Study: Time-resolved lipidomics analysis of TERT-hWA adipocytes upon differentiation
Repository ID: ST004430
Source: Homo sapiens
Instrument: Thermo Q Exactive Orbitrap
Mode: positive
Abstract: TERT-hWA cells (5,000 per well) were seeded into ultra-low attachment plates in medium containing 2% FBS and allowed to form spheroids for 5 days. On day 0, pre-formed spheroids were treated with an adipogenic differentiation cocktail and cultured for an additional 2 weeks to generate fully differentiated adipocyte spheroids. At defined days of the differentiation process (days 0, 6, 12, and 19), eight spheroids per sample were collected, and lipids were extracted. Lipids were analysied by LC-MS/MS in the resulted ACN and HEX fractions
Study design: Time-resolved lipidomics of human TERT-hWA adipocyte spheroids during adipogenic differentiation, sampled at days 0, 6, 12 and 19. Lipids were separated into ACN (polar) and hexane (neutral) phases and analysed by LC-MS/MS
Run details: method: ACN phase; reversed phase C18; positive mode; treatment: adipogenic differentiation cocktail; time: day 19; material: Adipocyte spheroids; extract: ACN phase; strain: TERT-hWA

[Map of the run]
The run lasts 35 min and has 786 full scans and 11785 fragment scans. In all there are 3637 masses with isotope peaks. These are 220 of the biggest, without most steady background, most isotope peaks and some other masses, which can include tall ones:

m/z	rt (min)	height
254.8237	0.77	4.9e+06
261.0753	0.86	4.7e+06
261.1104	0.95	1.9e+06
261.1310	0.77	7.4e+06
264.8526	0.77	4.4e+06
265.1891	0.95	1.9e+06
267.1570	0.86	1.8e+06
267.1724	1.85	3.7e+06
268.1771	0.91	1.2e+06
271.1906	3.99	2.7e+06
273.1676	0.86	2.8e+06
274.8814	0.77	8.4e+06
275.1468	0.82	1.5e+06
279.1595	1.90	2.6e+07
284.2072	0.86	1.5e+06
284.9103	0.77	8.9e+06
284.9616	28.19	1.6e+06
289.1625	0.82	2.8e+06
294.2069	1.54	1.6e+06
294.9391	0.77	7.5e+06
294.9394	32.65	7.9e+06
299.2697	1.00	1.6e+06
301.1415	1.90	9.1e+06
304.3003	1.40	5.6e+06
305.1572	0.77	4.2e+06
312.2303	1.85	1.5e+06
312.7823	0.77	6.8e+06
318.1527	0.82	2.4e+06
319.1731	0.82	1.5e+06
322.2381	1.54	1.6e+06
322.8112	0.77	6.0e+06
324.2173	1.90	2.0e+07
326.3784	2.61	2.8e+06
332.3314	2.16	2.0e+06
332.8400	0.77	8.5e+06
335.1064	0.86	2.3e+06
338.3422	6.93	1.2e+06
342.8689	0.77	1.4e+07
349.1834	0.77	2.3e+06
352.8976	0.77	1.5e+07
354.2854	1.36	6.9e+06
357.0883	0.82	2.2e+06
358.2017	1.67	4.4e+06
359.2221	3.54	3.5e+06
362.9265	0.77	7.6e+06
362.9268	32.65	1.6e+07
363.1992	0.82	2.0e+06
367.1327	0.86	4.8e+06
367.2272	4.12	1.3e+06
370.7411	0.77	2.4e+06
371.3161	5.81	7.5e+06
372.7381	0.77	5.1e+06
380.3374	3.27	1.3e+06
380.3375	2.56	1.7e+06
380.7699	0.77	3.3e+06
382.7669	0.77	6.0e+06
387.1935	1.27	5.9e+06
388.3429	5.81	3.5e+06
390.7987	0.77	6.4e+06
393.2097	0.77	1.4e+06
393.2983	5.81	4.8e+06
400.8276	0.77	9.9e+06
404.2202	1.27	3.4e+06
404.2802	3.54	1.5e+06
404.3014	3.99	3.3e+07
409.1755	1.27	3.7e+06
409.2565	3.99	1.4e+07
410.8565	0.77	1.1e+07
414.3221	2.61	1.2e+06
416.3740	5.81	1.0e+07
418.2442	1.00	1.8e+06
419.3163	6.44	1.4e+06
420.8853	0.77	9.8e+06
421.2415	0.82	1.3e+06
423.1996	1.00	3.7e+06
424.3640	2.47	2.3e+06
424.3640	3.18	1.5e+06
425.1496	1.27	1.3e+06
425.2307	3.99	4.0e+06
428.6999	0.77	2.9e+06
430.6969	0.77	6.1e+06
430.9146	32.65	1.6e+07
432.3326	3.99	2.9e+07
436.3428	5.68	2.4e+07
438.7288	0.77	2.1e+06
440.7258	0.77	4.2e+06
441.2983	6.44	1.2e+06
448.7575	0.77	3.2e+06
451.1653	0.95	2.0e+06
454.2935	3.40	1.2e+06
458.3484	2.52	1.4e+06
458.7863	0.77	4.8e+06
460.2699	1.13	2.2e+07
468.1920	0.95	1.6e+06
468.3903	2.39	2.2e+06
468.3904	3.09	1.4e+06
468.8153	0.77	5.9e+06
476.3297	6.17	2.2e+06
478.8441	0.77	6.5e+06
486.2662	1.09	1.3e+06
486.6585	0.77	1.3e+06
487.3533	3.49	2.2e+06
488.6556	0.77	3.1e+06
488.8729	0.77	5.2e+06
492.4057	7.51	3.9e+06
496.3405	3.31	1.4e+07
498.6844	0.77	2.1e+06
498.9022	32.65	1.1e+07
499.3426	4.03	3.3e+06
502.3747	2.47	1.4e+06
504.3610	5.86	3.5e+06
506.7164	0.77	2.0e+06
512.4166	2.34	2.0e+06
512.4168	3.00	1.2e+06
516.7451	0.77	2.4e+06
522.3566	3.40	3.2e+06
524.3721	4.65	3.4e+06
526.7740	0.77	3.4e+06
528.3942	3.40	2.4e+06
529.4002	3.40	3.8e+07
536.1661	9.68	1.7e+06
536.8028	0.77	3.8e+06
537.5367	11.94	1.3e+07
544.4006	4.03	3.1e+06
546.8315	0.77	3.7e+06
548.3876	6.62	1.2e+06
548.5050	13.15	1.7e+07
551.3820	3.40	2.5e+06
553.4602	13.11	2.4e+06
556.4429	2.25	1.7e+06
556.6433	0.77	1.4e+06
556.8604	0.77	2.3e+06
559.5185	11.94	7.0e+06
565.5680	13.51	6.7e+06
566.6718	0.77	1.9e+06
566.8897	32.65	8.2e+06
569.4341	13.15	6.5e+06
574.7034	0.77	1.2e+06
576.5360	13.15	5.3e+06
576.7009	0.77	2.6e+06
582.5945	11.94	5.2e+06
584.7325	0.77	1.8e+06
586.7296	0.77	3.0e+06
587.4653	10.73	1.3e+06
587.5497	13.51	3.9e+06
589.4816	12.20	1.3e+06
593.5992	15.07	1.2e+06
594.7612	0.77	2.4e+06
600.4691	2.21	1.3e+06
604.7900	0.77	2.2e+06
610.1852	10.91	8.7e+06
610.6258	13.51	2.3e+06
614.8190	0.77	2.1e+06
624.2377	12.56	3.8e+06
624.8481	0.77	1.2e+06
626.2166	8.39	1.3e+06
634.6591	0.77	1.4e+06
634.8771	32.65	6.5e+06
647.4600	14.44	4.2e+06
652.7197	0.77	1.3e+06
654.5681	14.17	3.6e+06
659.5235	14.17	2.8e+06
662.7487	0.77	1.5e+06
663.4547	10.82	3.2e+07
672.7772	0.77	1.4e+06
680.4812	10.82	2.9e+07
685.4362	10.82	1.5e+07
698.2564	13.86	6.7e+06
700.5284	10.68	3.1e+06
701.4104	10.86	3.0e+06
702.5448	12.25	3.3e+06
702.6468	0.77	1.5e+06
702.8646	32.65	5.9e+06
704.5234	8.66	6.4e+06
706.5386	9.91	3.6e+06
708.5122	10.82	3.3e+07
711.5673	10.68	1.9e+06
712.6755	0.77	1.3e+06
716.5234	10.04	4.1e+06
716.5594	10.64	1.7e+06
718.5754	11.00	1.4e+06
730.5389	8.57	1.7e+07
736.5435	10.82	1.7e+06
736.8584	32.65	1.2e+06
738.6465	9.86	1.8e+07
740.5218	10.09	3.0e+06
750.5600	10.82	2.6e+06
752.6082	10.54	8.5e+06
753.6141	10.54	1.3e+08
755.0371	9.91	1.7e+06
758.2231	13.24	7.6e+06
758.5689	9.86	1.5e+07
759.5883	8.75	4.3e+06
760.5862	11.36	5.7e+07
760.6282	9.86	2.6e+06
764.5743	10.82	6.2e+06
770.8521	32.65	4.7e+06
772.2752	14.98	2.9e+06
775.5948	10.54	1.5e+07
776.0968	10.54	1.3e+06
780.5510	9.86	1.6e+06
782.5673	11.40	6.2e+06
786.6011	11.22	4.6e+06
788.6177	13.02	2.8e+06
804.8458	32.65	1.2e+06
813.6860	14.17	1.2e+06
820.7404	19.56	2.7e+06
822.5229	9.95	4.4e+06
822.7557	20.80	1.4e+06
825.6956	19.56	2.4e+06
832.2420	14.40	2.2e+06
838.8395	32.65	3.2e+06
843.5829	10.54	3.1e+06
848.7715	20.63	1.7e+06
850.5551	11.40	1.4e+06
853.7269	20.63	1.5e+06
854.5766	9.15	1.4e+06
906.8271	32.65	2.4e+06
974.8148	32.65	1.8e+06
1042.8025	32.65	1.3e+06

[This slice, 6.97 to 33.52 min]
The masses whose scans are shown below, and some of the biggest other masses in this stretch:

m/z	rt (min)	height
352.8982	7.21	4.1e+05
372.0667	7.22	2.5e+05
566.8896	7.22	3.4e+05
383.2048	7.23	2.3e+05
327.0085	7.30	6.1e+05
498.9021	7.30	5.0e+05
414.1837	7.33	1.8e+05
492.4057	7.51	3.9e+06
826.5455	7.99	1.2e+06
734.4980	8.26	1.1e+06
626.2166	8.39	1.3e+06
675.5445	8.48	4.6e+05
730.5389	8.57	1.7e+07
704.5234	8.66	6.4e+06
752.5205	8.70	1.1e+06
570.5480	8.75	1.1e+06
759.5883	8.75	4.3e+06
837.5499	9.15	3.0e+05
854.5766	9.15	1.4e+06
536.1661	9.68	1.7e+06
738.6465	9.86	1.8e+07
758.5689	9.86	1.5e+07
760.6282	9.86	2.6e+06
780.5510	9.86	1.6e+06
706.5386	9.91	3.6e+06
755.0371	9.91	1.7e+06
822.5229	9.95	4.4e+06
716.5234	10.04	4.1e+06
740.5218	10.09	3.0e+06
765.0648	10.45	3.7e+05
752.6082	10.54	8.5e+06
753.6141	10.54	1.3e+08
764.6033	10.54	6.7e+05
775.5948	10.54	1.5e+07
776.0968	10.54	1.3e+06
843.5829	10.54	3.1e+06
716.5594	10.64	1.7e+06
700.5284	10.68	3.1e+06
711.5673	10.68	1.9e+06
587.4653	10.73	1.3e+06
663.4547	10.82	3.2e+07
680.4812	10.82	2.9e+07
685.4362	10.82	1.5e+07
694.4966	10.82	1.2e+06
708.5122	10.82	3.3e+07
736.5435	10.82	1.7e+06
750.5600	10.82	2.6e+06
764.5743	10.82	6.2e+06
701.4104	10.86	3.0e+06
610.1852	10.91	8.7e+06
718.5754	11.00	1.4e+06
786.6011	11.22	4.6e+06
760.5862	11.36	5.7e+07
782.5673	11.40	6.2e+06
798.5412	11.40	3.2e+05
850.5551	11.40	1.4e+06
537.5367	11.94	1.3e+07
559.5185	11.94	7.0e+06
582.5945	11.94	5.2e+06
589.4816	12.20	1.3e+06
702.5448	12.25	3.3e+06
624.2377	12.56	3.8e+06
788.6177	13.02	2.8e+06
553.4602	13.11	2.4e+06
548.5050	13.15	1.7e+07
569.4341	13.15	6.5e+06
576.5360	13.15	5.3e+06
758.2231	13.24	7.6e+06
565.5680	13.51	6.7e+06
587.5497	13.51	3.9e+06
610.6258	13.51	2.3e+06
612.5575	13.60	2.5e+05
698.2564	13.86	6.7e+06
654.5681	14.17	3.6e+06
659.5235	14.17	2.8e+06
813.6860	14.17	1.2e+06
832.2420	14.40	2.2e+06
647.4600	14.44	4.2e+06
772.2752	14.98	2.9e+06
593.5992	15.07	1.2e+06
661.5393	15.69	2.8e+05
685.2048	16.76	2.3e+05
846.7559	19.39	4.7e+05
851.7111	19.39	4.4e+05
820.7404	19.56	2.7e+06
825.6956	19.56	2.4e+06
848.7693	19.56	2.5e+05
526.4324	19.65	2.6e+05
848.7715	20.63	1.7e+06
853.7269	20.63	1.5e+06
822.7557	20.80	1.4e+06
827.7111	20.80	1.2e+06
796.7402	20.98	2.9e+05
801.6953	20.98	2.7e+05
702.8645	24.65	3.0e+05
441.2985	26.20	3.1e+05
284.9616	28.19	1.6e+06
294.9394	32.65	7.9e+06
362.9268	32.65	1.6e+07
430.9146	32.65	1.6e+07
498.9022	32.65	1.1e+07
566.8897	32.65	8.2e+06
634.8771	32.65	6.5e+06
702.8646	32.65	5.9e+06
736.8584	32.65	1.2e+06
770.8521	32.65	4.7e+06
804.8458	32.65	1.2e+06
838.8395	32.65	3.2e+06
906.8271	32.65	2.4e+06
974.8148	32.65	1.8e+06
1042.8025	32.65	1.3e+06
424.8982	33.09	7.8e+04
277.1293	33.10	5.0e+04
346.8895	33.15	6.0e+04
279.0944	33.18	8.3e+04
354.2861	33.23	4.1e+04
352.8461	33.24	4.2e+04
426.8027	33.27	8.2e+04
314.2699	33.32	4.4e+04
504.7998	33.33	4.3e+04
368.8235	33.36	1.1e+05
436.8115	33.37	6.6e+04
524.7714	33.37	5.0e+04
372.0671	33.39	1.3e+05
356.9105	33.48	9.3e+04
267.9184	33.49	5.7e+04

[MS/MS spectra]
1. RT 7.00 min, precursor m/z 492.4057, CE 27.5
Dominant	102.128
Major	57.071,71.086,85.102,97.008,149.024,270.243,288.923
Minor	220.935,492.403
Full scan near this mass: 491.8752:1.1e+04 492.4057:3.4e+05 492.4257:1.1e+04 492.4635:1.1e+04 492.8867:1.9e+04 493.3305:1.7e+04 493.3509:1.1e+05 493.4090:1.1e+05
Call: Ion formula C30H54NO4+; adduct and structure open. A better scan would help confirm this. Confidence 0.94.
Assigned peaks: 57.071 C4H9+; 71.086 C5H11+; 85.102 C6H13+; 149.024 C8H5O3+; 270.243 C16H32NO2+; 492.403 C30H54NO4+ (precursor)

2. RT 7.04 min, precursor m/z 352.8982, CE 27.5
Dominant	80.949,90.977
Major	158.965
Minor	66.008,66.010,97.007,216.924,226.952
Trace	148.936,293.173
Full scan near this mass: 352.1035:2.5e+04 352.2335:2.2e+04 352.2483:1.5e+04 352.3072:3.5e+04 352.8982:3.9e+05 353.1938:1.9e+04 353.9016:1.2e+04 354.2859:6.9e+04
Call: Reads as inorganic or metal-containing ion. Confidence 0.80.

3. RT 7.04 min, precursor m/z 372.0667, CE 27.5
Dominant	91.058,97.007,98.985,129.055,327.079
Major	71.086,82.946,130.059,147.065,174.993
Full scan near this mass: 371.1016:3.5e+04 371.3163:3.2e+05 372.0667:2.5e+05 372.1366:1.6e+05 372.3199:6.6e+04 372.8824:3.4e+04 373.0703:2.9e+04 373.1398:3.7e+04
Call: Small ions: 147.065 C6H11O4+, 129.055 C6H9O3+. The spectrum may be mixed.

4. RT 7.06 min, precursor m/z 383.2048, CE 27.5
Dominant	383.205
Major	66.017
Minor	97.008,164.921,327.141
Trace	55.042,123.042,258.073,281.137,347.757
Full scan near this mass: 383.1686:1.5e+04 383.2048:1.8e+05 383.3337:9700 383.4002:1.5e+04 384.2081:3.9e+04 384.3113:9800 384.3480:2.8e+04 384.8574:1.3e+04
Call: Ion formula C18H32NaO7+; adduct and structure open.

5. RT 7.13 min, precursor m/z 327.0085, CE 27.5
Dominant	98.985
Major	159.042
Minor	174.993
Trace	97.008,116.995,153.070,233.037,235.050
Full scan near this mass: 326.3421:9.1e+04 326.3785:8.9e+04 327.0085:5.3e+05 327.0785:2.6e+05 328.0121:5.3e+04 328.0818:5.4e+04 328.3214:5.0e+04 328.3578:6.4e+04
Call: Ion formula probably C9H19Cl3O4P+.

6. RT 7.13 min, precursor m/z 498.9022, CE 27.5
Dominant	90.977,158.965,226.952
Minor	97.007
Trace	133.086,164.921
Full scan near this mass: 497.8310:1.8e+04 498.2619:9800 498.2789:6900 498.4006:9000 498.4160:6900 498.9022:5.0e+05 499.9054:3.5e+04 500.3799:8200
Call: Reads as salt cluster ion. Confidence 0.96.

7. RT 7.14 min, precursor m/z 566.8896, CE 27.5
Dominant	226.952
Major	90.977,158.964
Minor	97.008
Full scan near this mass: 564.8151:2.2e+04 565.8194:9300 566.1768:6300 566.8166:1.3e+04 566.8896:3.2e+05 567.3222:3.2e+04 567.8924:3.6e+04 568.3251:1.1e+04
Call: Reads as salt cluster ion. Confidence 0.80.

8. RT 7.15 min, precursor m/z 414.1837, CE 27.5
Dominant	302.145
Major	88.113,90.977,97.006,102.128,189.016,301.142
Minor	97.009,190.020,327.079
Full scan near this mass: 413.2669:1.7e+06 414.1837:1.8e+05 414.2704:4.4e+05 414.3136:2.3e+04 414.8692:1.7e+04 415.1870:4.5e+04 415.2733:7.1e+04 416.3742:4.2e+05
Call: Small ions: 102.128 C6H16N+, 88.113 C5H14N+. The spectrum may be mixed.

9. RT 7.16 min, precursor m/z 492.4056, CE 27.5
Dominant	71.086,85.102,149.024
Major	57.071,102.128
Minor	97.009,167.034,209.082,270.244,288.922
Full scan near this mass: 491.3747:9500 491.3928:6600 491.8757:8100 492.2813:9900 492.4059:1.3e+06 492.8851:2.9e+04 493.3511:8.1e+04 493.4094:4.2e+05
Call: Ion formula probably C30H54NO4+. Confidence 0.72.
Assigned peaks: 57.071 C4H9+; 71.086 C5H11+; 85.102 C6H13+; 149.024 C8H5O3+; 167.034 C8H7O4+; 209.082 C11H13O4+; 270.244 C16H32NO2+

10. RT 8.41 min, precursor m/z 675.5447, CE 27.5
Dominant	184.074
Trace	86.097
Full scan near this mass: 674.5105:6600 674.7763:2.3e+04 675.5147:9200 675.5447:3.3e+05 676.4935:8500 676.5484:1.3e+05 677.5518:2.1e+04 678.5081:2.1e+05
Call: C37H76N2O6P+; most likely C37H75N2O6P as [M+H]+. No structure assigned. Confidence 0.89. Likely class: Sphingolipids.
Assigned peaks: 86.097 C5H12N+; 184.074 C5H15NO4P+

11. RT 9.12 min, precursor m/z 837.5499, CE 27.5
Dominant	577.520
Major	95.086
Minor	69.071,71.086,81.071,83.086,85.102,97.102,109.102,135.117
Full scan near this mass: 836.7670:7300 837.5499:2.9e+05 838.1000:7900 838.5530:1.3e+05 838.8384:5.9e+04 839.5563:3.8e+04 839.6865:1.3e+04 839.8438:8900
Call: C43H82O13P+; most likely C43H81O13P as [M+H]+. No structure assigned. Confidence 0.90.
Assigned peaks: 69.071 C5H9+; 71.086 C5H11+; 81.071 C6H9+; 83.086 C6H11+; 85.102 C6H13+; 95.086 C7H11+; 97.102 C7H13+; 109.102 C8H13+; 135.117 C10H15+; 577.520 C37H69O4+

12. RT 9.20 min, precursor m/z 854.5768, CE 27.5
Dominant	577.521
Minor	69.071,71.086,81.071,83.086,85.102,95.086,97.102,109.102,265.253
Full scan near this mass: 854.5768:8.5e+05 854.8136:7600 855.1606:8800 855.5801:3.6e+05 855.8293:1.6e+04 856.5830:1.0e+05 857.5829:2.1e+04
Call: Appears at about the same time as scan 11, and the two masses fit one molecule, C43H81O13P, as [M+H]+ there and [M+NH4]+ here. PI 34:1, C43H81O13P, [M+NH4]+; phosphatidylinositol by its class-specific fragments. Only the total of carbons and double bonds is known.
Assigned peaks: 69.071 C5H9+; 71.086 C5H11+; 81.071 C6H9+; 83.086 C6H11+; 85.102 C6H13+; 95.086 C7H11+; 97.102 C7H13+; 109.102 C8H13+; 265.253 C18H33O+; 577.521 C37H69O4+

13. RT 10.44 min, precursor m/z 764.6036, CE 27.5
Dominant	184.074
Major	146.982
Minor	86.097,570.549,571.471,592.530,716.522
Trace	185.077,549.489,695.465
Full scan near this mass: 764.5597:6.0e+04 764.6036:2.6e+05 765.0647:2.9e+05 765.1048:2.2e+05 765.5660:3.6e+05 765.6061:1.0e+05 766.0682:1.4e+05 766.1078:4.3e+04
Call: Reads as multiply charged ion. This ion alone may not settle the call. Confidence 0.90. The spectrum may be mixed.

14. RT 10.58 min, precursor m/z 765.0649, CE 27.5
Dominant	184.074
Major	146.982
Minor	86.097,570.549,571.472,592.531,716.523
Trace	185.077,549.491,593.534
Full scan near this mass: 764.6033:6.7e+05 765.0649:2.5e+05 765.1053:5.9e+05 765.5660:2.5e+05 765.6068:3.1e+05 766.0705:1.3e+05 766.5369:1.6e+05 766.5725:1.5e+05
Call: Reads as multiply charged ion. This ion alone may not settle the call. Confidence 0.90. The spectrum may be mixed.

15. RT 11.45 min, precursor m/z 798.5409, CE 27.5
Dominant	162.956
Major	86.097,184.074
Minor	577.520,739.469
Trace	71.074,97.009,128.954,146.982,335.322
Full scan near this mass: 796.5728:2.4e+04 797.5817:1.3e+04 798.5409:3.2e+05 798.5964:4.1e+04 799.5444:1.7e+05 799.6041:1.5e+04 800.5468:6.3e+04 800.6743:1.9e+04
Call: C42H82KNO8P+; most likely C42H82NO8P as [M+K]+. No structure assigned. Confidence 0.86.
Assigned peaks: 86.097 C5H12N+; 162.956 C2H5KO4P+; 577.520 C37H69O4+; 739.469 C39H73KO8P+

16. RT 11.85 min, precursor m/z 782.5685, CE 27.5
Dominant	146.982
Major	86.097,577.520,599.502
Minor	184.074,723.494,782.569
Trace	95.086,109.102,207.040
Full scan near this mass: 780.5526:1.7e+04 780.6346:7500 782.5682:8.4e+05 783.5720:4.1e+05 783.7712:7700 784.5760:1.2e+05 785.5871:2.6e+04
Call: This mass peaks at the same time as that of scan 15, and together they fit one molecule, C42H82NO8P, as [M+K]+ there and [M+Na]+ here. Lipid PC 34:1 (C42H82NO8P, [M+Na]+); chains and positions are not fixed. Confidence 0.93.
Assigned peaks: 86.097 C5H12N+; 146.982 C2H5NaO4P+; 207.040 C5H13NaO5P+; 577.520 C37H69O4+; 599.502 C37H68NaO4+; 723.494 C39H73NaO8P+; 782.569 C42H82NNaO8P+ (precursor)

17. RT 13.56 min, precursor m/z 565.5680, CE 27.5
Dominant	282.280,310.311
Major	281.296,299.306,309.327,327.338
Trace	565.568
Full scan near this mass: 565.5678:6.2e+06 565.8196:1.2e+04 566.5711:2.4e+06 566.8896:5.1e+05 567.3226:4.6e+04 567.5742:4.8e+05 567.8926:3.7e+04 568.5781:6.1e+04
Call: Ion formula C36H73N2O2+; adduct and structure open. Confidence 1.00.
Assigned peaks: 281.296 C18H37N2+; 282.280 C18H36NO+; 299.306 C18H39N2O+; 309.327 C20H41N2+; 310.311 C20H40NO+; 327.338 C20H43N2O+; 565.568 C36H73N2O2+ (precursor)

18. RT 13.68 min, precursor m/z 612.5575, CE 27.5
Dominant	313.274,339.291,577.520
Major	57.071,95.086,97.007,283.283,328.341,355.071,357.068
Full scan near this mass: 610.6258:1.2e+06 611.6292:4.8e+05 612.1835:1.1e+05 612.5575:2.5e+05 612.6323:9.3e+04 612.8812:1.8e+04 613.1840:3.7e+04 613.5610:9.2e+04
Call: Ion formula C37H74NO5+; adduct and structure open.

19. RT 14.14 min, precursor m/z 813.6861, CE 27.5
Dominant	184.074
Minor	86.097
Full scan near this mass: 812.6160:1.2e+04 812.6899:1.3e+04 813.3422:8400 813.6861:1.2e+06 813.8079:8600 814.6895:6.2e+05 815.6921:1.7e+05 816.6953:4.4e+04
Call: Lipid SM 42:2;O2 (C47H93N2O6P, [M+H]+); chains and positions are not fixed. Confidence 0.98.
Assigned peaks: 86.097 C5H12N+; 184.074 C5H15NO4P+

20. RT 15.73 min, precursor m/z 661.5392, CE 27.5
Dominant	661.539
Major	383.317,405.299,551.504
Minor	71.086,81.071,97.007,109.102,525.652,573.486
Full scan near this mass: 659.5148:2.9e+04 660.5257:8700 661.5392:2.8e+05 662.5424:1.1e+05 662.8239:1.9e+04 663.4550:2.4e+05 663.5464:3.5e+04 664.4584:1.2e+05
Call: Ion formula probably C39H74NaO6+.
Assigned peaks: 71.086 C5H11+; 81.071 C6H9+; 109.102 C8H13+; 383.317 C23H43O4+; 405.299 C23H42NaO4+; 573.486 C35H66NaO4+; 661.539 C39H74NaO6+ (precursor)

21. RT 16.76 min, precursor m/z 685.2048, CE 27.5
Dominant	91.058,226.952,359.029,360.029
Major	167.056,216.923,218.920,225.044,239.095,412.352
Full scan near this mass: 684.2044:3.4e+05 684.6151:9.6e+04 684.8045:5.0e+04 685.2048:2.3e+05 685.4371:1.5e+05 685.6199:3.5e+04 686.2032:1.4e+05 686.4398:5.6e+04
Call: No annotation. The spectrum may be mixed.

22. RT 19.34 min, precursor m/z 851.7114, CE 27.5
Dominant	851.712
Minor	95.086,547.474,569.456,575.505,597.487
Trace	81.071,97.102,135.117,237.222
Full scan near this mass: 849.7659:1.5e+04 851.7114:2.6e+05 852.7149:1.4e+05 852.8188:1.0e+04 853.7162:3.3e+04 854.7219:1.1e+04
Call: C53H96NaO6+; most likely C53H96O6 as [M+Na]+. No structure assigned. Confidence 0.93. Likely class: Glycerolipids.
Assigned peaks: 81.071 C6H9+; 95.086 C7H11+; 97.102 C7H13+; 135.117 C10H15+; 237.222 C16H29O+; 547.474 C35H63O4+; 569.456 C35H62NaO4+; 575.505 C37H67O4+; 597.487 C37H66NaO4+; 851.712 C53H96NaO6+ (precursor)

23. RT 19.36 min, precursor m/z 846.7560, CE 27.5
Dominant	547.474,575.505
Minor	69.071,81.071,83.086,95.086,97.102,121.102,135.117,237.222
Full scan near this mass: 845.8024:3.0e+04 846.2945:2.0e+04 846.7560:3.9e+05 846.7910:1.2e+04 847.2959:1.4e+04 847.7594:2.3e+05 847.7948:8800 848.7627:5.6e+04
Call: Elutes with scan 22, and the two masses fit one molecule, C53H96O6, as [M+Na]+ there and [M+NH4]+ here. [M+NH4]+ of TG 50:3, C53H96O6 (rule-based lipid annotation). Only the total of carbons and double bonds is known.
Assigned peaks: 69.071 C5H9+; 81.071 C6H9+; 83.086 C6H11+; 95.086 C7H11+; 97.102 C7H13+; 121.102 C9H13+; 135.117 C10H15+; 237.222 C16H29O+; 547.474 C35H63O4+; 575.505 C37H67O4+

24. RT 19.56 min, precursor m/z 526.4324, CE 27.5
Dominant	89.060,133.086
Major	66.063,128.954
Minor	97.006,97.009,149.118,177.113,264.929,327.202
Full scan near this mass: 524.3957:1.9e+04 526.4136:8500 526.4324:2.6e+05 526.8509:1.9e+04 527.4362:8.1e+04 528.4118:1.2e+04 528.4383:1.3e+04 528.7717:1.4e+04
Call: Ion formula probably C27H60NO8+. The call may need more than this one scan. Confidence 0.69.
Chance of each structure for C27H56O8 [M+NH4]+: CCCCCCCCCCCCCOCCOCCOCCOCCOCCOCCOCCO 0.28; CC(C)CCCCCCCCCCOCCOCCOCCOCCOCCOCCOCCO 0.03; not listed 0.69
Assigned peaks: 149.118 C7H17O3+; 327.202 C14H31O8+

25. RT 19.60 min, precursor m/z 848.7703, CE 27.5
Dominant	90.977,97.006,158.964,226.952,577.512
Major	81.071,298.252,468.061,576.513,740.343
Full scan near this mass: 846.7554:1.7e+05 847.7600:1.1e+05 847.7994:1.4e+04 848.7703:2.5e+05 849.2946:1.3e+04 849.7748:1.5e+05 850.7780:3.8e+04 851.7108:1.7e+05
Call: Ion formula C53H102NO6+; adduct and structure open. A better scan would help confirm this. Some main peaks are unassigned, so the spectrum may be mixed.

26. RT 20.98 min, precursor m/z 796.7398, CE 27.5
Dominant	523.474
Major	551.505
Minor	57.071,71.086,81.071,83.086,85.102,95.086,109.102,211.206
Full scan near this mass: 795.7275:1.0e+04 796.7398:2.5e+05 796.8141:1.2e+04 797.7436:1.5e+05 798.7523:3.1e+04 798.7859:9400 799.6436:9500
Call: triacylglycerol; TG 46:0; C49H94O6; [M+NH4]+. Sum composition; the individual chains are not resolved.
Assigned peaks: 57.071 C4H9+; 71.086 C5H11+; 81.071 C6H9+; 83.086 C6H11+; 85.102 C6H13+; 95.086 C7H11+; 109.102 C8H13+; 211.206 C14H27O+; 523.474 C33H63O4+; 551.505 C35H67O4+

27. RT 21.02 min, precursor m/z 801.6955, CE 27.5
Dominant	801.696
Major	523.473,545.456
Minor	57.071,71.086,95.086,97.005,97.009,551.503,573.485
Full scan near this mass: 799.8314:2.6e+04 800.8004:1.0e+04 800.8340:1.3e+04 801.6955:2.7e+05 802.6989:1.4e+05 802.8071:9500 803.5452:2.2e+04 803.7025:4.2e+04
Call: Comes out with scan 26, and the two masses fit one molecule, C49H94O6, as [M+NH4]+ there and [M+Na]+ here. The ion is then C49H94NaO6+.
Assigned peaks: 57.071 C4H9+; 71.086 C5H11+; 95.086 C7H11+; 523.473 C33H63O4+; 545.456 C33H62NaO4+; 551.503 C33H68NaO4+; 801.696 C49H94NaO6+ (precursor)

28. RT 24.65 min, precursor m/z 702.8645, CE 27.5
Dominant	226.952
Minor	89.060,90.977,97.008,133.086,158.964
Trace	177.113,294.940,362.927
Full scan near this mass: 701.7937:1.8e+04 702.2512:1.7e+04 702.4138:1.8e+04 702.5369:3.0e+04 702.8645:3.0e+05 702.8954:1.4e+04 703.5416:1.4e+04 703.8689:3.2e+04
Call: Small ions: 133.086 C6H13O3+, 89.060 C4H9O2+.

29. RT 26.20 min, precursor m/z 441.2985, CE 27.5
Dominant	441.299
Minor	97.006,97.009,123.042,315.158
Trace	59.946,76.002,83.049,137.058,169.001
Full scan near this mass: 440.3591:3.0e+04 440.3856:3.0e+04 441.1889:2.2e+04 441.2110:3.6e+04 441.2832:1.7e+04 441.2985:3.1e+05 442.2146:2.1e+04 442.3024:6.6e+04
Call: C26H42NaO4+; most likely C26H42O4 as [M+Na]+. No structure assigned. This ion alone may not settle the call. Confidence 0.91.
Assigned peaks: 83.049 C5H7O+; 123.042 C5H8NaO2+; 137.058 C6H10NaO2+; 315.158 C17H24NaO4+; 441.299 C26H42NaO4+ (precursor)

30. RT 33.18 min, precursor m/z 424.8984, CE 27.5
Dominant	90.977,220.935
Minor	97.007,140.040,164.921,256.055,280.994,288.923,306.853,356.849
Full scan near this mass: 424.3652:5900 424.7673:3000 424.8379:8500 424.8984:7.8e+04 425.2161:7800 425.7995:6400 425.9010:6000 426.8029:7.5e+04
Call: Reads as inorganic or metal-containing ion. Confidence 0.80.

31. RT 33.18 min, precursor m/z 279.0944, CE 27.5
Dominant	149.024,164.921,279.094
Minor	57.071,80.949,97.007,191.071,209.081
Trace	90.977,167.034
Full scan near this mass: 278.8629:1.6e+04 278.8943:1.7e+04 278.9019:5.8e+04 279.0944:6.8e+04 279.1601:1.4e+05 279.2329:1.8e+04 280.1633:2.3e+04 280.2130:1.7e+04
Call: Ion formula probably C18H16OP+. Some main peaks are unassigned, so the spectrum may be mixed. The spectrum may be mixed.

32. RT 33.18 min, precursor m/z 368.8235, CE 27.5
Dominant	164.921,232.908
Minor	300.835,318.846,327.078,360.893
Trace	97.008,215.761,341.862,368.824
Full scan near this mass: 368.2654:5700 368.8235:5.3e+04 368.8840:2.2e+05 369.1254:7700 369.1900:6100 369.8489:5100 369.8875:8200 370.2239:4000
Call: Reads as inorganic or metal-containing ion. Confidence 0.80. The spectrum may be mixed.

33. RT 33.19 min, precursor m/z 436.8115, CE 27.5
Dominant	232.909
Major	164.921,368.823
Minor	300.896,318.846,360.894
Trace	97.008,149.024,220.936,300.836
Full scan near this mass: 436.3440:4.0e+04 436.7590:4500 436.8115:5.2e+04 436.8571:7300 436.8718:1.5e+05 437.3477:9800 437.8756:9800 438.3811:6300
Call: Reads as inorganic or metal-containing ion. Confidence 0.80. The spectrum may be mixed.

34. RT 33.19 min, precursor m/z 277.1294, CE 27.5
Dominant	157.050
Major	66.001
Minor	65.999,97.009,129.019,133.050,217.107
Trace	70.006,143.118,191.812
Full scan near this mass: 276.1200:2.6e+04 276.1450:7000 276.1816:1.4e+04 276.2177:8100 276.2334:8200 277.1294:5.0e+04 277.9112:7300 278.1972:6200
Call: Likely Triethyl citrate, CCOC(=O)CC(O)(CC(=O)OCC)C(=O)OCC or a close isomer (C12H20O7, [M+H]+). Confidence 0.88.
Chance of each structure for C12H20O7 [M+H]+: Triethyl citrate, CCOC(=O)CC(O)(CC(=O)OCC)C(=O)OCC 0.42; not listed 0.58
Assigned peaks: 129.019 C5H5O4+; 133.050 C5H9O4+; 157.050 C7H9O4+; 217.107 C10H17O5+

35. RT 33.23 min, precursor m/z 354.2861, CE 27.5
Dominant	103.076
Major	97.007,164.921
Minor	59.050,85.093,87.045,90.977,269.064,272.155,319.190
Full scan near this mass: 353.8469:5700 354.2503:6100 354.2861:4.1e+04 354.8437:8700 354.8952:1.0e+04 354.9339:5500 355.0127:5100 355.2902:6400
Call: Small ions: 103.076 C5H11O2+, 87.045 C4H7O2+.

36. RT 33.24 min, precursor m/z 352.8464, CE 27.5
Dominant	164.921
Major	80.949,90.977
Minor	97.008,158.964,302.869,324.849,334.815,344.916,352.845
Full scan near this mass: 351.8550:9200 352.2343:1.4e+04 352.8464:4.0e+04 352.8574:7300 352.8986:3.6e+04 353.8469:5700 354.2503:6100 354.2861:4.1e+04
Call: Reads as inorganic or metal-containing ion. Confidence 0.80. The spectrum may be mixed.

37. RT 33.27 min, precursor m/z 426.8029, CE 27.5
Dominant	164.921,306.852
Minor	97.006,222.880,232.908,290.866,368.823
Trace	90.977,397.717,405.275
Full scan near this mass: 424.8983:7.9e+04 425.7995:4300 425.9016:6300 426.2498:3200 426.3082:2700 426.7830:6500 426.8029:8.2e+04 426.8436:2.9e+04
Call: Reads as inorganic or metal-containing ion. Confidence 0.80.

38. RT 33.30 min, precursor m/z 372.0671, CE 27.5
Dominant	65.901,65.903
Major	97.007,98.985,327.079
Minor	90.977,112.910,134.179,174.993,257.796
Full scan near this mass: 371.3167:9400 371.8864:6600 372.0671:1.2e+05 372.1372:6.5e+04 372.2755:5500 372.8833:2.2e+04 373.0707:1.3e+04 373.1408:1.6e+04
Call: Reads as inorganic or metal-containing ion. A better scan would help confirm this. Confidence 0.78.

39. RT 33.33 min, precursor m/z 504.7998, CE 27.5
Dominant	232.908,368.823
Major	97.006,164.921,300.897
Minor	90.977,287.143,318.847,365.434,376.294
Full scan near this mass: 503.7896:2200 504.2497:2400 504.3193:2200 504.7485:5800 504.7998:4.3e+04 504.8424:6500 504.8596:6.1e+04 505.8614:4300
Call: Reads as inorganic or metal-containing ion. Confidence 0.80. The spectrum may be mixed.

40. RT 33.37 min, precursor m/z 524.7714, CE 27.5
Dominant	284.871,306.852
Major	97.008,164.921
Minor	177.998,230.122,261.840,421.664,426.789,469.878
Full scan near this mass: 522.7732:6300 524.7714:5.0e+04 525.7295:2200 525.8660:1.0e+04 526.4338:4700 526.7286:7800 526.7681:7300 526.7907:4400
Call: Reads as inorganic or metal-containing ion. Confidence 0.80.

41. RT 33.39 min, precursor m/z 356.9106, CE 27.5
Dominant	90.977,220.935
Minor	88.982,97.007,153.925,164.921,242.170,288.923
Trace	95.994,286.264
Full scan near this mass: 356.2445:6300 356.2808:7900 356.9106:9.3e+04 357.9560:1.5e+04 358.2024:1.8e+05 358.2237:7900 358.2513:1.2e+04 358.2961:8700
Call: Reads as inorganic or metal-containing ion. A better scan would help confirm this. Confidence 0.78.

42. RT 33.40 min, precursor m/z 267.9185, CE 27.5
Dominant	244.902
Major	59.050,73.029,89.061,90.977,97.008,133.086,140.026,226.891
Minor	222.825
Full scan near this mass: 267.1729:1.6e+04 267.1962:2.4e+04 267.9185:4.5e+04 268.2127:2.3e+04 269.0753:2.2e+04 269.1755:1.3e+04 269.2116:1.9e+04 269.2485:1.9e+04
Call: Reads as inorganic or metal-containing ion. A better scan would help confirm this. Confidence 0.78. The spectrum may be mixed.

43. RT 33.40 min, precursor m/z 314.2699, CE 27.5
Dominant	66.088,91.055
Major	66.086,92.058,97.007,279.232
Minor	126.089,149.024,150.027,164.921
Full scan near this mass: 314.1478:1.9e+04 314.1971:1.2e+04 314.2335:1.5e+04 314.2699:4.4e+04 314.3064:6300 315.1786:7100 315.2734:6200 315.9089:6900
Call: Ion formula probably C18H36NO3+. A better scan would help confirm this. Some main peaks are unassigned, so the spectrum may be mixed. The spectrum may be mixed.

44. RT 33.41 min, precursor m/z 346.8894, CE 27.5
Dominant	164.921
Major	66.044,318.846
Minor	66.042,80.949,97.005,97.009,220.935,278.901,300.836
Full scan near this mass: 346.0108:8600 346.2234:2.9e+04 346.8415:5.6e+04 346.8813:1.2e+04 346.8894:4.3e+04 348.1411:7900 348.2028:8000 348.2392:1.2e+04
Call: Reads as inorganic or metal-containing ion. Confidence 0.80. The spectrum may be mixed.

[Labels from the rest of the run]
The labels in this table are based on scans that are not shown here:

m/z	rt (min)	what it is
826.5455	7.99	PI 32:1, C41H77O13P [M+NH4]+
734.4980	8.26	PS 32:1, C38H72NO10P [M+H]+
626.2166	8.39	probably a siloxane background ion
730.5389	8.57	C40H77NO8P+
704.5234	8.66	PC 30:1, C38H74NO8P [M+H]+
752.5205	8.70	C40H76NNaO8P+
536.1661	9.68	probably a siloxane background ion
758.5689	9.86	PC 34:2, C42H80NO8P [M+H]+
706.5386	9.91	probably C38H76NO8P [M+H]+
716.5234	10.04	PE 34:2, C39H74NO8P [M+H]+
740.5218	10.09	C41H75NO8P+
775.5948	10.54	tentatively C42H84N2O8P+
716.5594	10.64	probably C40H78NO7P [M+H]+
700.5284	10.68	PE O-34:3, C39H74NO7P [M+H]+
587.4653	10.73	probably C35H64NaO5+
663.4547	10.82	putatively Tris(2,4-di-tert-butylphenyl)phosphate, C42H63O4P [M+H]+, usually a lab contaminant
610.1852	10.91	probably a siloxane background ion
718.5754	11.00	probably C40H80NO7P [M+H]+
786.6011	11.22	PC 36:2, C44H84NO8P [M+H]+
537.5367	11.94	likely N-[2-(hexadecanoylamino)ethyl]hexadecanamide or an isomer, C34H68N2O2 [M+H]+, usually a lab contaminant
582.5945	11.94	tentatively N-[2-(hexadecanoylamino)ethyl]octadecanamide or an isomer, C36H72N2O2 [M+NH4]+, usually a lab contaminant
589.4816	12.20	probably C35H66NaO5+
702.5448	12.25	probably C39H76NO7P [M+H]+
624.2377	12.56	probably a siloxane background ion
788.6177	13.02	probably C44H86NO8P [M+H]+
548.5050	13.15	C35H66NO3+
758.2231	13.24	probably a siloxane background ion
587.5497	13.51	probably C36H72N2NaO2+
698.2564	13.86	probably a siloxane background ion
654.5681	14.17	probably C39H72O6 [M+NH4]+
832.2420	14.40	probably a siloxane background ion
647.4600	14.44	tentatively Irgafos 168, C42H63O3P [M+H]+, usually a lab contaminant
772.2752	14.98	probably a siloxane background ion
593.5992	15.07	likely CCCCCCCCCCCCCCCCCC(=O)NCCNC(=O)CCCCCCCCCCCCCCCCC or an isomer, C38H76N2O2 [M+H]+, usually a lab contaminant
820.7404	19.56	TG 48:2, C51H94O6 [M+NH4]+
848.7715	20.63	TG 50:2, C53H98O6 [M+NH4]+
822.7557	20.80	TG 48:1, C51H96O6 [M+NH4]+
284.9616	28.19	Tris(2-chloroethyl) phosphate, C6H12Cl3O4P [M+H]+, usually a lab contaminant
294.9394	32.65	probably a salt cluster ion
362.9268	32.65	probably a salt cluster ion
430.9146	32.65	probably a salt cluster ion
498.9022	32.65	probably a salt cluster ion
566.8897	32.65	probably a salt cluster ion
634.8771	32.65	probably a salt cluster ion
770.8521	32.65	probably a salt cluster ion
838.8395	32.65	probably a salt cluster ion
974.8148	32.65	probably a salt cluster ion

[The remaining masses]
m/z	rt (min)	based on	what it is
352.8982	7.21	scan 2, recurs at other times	probably an inorganic or metal-containing ion (perhaps background, or a peak's tail)
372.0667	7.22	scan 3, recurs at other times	unassigned (perhaps background, or a peak's tail)
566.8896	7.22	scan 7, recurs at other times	probably a salt cluster ion (perhaps background, or a peak's tail)
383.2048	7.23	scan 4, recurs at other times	probably C18H32NaO7+ (perhaps background, or a peak's tail)
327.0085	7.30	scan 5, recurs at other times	tentatively C9H19Cl3O4P+ (perhaps background, or a peak's tail)
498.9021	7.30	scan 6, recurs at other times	probably a salt cluster ion (perhaps background, or a peak's tail)
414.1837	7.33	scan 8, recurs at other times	unassigned (perhaps background, or a peak's tail)
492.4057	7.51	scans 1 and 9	probably C30H54NO4+
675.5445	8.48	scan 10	probably C37H75N2O6P [M+H]+
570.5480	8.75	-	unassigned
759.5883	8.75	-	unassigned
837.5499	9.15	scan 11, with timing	probably [M+H]+ of the molecule that gives 854.5766 (PI 34:1)
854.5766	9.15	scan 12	PI 34:1, C43H81O13P [M+NH4]+
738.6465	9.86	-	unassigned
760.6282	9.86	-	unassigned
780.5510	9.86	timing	probably [M+Na]+ of the molecule that gives 758.5689 (PC 34:2)
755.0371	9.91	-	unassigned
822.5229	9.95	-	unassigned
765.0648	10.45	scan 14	probably a multiply charged ion
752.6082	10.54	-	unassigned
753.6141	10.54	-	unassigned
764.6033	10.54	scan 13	probably a multiply charged ion
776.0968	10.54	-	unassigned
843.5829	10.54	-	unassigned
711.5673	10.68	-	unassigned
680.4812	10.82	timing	probably [M+NH4]+ of the molecule that gives 663.4547 (putatively Tris(2,4-di-tert-butylphenyl)phosphate), usually a lab contaminant
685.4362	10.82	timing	probably [M+Na]+ of the molecule that gives 663.4547 (putatively Tris(2,4-di-tert-butylphenyl)phosphate), usually a lab contaminant
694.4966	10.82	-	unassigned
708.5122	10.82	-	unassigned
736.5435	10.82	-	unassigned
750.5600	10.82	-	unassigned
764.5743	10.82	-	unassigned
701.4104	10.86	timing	probably [M+K]+ of the molecule that gives 663.4547 (putatively Tris(2,4-di-tert-butylphenyl)phosphate), usually a lab contaminant
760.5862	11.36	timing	probably [M+H]+ of the molecule that gives 782.5673 (PC 34:1)
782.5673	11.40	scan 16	PC 34:1, C42H82NO8P [M+Na]+
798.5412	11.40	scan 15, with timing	probably [M+K]+ of the molecule that gives 782.5673 (PC 34:1)
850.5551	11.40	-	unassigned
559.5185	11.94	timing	probably [M+Na]+ of the molecule that gives 537.5367 (likely N-[2-(hexadecanoylamino)ethyl]hexadecanamide or an isomer), usually a lab contaminant
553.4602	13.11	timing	probably [M+Na]+ of the molecule that gives 548.5050 (C35H62O3)
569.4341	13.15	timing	probably [M+K]+ of the molecule that gives 548.5050 (C35H62O3)
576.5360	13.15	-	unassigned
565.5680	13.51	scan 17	C36H73N2O2+
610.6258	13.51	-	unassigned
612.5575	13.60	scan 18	probably C37H74NO5+
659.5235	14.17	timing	probably [M+Na]+ of the molecule that gives 654.5681 (C39H72O6)
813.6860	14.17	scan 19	SM 42:2;O2, C47H93N2O6P [M+H]+
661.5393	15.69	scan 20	tentatively C39H74NaO6+
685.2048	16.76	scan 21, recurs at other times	unassigned (perhaps background, or a peak's tail)
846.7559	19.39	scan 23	TG 50:3, C53H96O6 [M+NH4]+
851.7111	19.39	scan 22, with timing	probably [M+Na]+ of the molecule that gives 846.7559 (TG 50:3)
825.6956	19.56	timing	probably [M+Na]+ of the molecule that gives 820.7404 (TG 48:2)
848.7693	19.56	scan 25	probably C53H102NO6+ (the spectrum may be mixed)
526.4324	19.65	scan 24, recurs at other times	tentatively C27H60NO8+ (perhaps background, or a peak's tail)
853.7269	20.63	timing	probably [M+Na]+ of the molecule that gives 848.7715 (TG 50:2)
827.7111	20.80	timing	probably [M+Na]+ of the molecule that gives 822.7557 (TG 48:1)
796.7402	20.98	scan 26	TG 46:0, C49H94O6 [M+NH4]+
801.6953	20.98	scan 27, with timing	probably [M+Na]+ of the molecule that gives 796.7402 (TG 46:0)
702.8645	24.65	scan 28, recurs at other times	unassigned (perhaps background, or a peak's tail)
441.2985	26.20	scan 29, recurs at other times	probably C26H42O4 [M+Na]+ (perhaps background, or a peak's tail)
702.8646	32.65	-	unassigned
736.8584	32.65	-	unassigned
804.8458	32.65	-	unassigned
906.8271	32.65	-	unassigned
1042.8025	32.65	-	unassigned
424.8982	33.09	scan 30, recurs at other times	probably an inorganic or metal-containing ion (perhaps background, or a peak's tail)
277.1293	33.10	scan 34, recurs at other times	likely Triethyl citrate or an isomer, C12H20O7 [M+H]+, usually a lab contaminant (perhaps background, or a peak's tail)
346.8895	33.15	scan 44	probably an inorganic or metal-containing ion
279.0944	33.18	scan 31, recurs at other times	tentatively C18H16OP+ (the spectrum may be mixed) (perhaps background, or a peak's tail)
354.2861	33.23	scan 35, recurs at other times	unassigned (perhaps background, or a peak's tail)
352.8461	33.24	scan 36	probably an inorganic or metal-containing ion
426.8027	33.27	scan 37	probably an inorganic or metal-containing ion
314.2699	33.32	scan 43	tentatively C18H36NO3+ (the spectrum may be mixed)
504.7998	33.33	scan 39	probably an inorganic or metal-containing ion
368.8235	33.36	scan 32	probably an inorganic or metal-containing ion
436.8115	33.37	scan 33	probably an inorganic or metal-containing ion
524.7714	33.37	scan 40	probably an inorganic or metal-containing ion
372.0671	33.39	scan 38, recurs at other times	probably an inorganic or metal-containing ion (perhaps background, or a peak's tail)
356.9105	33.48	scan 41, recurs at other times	probably an inorganic or metal-containing ion (perhaps background, or a peak's tail)
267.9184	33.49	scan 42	probably an inorganic or metal-containing ion

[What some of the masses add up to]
- At 9.15 min, 2 masses probably come from one molecule, PI 34:1 (C43H81O13P): 854.5766 [M+NH4]+ and 837.5499 [M+H]+.
- At 9.86 min, 2 masses probably come from one molecule, PC 34:2 (C42H80NO8P): 758.5689 [M+H]+ and 780.5510 [M+Na]+.
- At 10.82 min, 4 masses probably come from one molecule, putatively Tris(2,4-di-tert-butylphenyl)phosphate (C42H63O4P), usually a lab contaminant: 663.4547 [M+H]+, 685.4362 [M+Na]+, 680.4812 [M+NH4]+ and 701.4104 [M+K]+.
- At 11.40 min, 3 masses probably come from one molecule, PC 34:1 (C42H82NO8P): 782.5673 [M+Na]+, 760.5862 [M+H]+ and 798.5412 [M+K]+.
- At 11.94 min, 2 masses probably come from one molecule, likely N-[2-(hexadecanoylamino)ethyl]hexadecanamide or an isomer (C34H68N2O2), usually a lab contaminant: 537.5367 [M+H]+ and 559.5185 [M+Na]+.
- At 13.15 min, 3 masses probably come from one molecule, C35H62O3: 548.5050 [M+NH4]+, 553.4602 [M+Na]+ and 569.4341 [M+K]+.
- At 14.17 min, 2 masses probably come from one molecule, C39H72O6: 654.5681 [M+NH4]+ and 659.5235 [M+Na]+.
- At 19.39 min, 2 masses probably come from one molecule, TG 50:3 (C53H96O6): 846.7559 [M+NH4]+ and 851.7111 [M+Na]+.
- At 19.56 min, 2 masses probably come from one molecule, TG 48:2 (C51H94O6): 820.7404 [M+NH4]+ and 825.6956 [M+Na]+.
- At 20.63 min, 2 masses probably come from one molecule, TG 50:2 (C53H98O6): 848.7715 [M+NH4]+ and 853.7269 [M+Na]+.
- At 20.80 min, 2 masses probably come from one molecule, TG 48:1 (C51H96O6): 822.7557 [M+NH4]+ and 827.7111 [M+Na]+.
- At 20.98 min, 2 masses probably come from one molecule, TG 46:0 (C49H94O6): 796.7402 [M+NH4]+ and 801.6953 [M+Na]+.